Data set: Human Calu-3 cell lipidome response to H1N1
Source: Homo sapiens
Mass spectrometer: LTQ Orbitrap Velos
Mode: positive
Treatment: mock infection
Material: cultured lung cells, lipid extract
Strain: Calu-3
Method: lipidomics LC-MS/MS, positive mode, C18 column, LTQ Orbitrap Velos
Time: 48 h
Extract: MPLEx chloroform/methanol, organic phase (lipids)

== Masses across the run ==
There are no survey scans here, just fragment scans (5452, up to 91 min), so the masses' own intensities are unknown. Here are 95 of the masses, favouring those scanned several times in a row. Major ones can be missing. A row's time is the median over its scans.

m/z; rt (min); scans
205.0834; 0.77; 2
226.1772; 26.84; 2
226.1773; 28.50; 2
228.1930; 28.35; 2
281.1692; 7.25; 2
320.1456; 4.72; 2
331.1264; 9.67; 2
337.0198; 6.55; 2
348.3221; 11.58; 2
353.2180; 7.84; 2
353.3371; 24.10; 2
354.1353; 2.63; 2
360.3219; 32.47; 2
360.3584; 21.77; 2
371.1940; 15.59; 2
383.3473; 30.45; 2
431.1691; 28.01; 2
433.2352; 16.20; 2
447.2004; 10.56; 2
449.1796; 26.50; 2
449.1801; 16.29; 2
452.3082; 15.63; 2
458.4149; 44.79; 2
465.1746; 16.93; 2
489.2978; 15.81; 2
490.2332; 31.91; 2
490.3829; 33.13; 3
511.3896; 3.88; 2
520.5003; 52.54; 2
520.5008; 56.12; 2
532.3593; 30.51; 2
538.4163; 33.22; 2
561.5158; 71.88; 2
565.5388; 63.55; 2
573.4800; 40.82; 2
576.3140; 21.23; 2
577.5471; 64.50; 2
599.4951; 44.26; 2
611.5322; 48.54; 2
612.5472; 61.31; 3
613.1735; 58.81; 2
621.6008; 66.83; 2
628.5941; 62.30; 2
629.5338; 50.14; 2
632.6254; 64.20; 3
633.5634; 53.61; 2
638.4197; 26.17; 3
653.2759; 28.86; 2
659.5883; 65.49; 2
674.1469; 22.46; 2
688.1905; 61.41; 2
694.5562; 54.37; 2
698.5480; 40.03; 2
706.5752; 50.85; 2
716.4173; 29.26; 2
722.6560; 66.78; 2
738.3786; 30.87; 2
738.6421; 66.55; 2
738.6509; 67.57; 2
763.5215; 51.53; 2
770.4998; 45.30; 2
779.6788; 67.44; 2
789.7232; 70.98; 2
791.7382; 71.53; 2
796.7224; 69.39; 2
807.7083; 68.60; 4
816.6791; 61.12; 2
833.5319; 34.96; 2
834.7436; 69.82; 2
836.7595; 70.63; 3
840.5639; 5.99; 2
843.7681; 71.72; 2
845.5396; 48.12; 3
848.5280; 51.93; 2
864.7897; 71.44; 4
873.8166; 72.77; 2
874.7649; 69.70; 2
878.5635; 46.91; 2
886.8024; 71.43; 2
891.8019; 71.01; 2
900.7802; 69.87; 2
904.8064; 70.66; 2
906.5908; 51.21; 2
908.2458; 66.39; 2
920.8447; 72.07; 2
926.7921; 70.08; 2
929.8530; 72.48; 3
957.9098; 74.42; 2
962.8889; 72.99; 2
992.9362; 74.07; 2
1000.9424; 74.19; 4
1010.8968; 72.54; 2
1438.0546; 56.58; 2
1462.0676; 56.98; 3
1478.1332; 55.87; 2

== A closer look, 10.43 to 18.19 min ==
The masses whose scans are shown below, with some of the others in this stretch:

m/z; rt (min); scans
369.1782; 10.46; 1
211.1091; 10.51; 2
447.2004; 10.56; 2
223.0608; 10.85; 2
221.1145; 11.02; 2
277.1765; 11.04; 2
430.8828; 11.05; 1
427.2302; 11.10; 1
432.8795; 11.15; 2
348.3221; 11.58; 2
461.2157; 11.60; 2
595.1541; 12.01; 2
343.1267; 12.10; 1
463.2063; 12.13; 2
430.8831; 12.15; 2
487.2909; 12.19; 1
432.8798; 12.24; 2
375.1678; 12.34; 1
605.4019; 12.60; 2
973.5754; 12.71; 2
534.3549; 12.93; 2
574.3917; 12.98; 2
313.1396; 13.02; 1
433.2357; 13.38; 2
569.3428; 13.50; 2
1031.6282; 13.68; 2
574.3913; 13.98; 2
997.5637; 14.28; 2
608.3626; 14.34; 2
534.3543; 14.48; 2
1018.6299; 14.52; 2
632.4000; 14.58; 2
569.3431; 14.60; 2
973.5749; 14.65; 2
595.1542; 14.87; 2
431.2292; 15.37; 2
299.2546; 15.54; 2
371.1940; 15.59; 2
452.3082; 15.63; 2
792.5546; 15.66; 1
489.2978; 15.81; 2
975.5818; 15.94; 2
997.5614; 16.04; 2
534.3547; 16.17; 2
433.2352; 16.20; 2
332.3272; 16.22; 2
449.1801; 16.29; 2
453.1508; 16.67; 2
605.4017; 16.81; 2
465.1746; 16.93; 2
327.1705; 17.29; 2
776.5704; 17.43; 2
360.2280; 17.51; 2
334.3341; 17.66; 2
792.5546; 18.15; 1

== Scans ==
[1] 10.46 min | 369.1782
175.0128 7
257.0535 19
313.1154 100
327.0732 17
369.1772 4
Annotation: Neutral losses: C4H8 to 313.1154.

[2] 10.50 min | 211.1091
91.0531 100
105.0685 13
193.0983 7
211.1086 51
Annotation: Best ion formula, uncertain: C8H20O4P+. A better scan would help confirm this.

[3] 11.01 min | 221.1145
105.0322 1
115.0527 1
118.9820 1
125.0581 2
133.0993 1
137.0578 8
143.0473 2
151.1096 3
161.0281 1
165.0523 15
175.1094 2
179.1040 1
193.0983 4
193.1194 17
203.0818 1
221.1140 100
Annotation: Neutral losses: CO to 193.1194, CH2O2 to 175.1094, C4H8 to 165.0523. Formula candidates: C11H18NaO3+ 0.10.

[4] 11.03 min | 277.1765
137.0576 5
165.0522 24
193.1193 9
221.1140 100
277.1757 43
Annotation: Neutral losses: C4H8 to 221.1140. Formula candidates: C12H25N2O5+ 0.20.

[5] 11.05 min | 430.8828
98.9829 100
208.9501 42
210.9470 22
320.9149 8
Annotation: Reads as inorganic or metal-containing ion.

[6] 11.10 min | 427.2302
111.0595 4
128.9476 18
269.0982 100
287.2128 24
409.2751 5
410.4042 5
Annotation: Best ion formula, uncertain: C20H36NaO8+. A better scan would help confirm this.
Peak assignments:
  269.0982 C11H18NaO6+

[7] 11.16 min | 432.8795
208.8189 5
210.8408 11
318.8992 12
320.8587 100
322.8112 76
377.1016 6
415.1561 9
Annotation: Reads as inorganic or metal-containing ion. A better scan would help confirm this.

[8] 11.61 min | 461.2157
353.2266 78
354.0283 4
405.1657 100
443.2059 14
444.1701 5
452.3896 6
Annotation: Neutral losses: H2O to 443.2059. Formula candidates: C19H34N4O7P+ 0.27; C24H28F3N4O2+ 0.22.

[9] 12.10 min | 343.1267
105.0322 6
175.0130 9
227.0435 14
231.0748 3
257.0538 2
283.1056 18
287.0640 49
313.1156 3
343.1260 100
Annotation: Neutral losses: C4H8 to 287.0640, C2H4O2 to 283.1056. Formula candidates: C16H20N2NaO5+ 0.12.

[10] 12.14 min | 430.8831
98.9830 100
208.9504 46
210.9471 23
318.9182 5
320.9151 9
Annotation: Reads as inorganic or metal-containing ion.

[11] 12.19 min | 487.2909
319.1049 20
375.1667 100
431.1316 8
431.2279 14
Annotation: Neutral losses: C4H8 to 431.2279. Formula candidates: C26H47O4S2+ 0.21.

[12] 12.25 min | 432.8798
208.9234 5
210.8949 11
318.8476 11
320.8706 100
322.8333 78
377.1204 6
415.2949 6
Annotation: Reads as inorganic or metal-containing ion. A better scan would help confirm this.

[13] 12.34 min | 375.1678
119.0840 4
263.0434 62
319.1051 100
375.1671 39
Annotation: Neutral losses: C4H8 to 319.1051. Formula candidates: C16H28N2O6P+ 0.21.

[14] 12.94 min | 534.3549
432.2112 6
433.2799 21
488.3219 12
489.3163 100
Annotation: Formula candidates: C25H54NNaO7P+ 0.31.

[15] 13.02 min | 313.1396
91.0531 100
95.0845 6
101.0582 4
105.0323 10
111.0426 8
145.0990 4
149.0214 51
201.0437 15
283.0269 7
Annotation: Best ion formula, uncertain: C14H21N2O6+. The call may need more than this one scan.

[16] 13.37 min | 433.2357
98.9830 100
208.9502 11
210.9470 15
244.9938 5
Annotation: Formula candidates: C24H34KN4O+ 0.63. Top candidate: [M+K]+ of C24H34N4O.

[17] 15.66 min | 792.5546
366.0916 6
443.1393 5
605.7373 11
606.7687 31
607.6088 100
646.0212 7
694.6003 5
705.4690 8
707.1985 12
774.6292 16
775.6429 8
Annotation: Best ion formula, uncertain: C45H79NO8P+.

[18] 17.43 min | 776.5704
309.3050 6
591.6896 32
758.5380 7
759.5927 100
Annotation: Best ion formula, uncertain: C38H82NO14+. A better scan would help confirm this. Much of the strong signal is not assigned to this ion.

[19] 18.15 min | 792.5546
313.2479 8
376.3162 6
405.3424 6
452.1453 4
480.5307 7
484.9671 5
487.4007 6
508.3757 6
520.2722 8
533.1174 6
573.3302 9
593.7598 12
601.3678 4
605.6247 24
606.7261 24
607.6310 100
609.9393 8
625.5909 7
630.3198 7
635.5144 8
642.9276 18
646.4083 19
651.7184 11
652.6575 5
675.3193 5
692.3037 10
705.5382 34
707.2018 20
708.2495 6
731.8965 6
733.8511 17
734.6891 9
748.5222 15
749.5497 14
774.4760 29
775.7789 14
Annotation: Best ion formula, uncertain: C45H79NO8P+. Much of the strong signal is not assigned to this ion.

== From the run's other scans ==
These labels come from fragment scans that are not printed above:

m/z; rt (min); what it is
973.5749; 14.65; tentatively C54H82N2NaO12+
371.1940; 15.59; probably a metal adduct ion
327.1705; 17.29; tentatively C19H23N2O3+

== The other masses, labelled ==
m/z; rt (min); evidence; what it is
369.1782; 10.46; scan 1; unlabelled
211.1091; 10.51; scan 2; tentatively C8H20O4P+
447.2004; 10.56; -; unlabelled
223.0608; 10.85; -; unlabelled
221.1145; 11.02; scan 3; unlabelled
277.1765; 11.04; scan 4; unlabelled
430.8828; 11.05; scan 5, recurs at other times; probably an inorganic or metal-containing ion (perhaps background, or a peak's tail)
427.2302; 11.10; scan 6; tentatively C20H36NaO8+
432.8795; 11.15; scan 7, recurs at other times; probably an inorganic or metal-containing ion (perhaps background, or a peak's tail)
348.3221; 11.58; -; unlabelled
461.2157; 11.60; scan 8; unlabelled
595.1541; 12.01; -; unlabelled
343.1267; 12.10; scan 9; unlabelled
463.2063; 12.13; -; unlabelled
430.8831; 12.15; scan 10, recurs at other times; probably an inorganic or metal-containing ion (perhaps background, or a peak's tail)
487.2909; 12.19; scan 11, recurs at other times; unlabelled (perhaps background, or a peak's tail)
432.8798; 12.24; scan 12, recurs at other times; probably an inorganic or metal-containing ion (perhaps background, or a peak's tail)
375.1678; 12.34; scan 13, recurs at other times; unlabelled (perhaps background, or a peak's tail)
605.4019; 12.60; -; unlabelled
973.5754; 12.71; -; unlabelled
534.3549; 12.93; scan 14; unlabelled
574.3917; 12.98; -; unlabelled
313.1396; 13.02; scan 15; tentatively C14H21N2O6+
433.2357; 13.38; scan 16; unlabelled
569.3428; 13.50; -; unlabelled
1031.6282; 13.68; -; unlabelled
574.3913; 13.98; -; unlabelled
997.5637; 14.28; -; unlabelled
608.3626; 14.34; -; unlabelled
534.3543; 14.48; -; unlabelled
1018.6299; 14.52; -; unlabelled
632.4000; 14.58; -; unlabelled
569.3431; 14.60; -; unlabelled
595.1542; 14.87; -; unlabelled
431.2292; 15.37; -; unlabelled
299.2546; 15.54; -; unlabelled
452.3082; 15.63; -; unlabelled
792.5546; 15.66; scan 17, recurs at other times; tentatively C45H79NO8P+ (perhaps background, or a peak's tail)
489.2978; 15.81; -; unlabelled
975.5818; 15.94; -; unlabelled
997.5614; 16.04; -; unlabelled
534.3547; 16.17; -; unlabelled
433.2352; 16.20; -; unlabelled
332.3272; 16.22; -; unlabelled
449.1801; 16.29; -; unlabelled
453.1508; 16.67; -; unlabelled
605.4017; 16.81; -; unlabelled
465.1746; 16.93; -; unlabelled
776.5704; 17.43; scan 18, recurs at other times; tentatively C38H82NO14+ (the spectrum may be mixed) (perhaps background, or a peak's tail)
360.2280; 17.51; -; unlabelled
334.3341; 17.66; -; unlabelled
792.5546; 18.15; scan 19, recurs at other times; tentatively C45H79NO8P+ (the spectrum may be mixed) (perhaps background, or a peak's tail)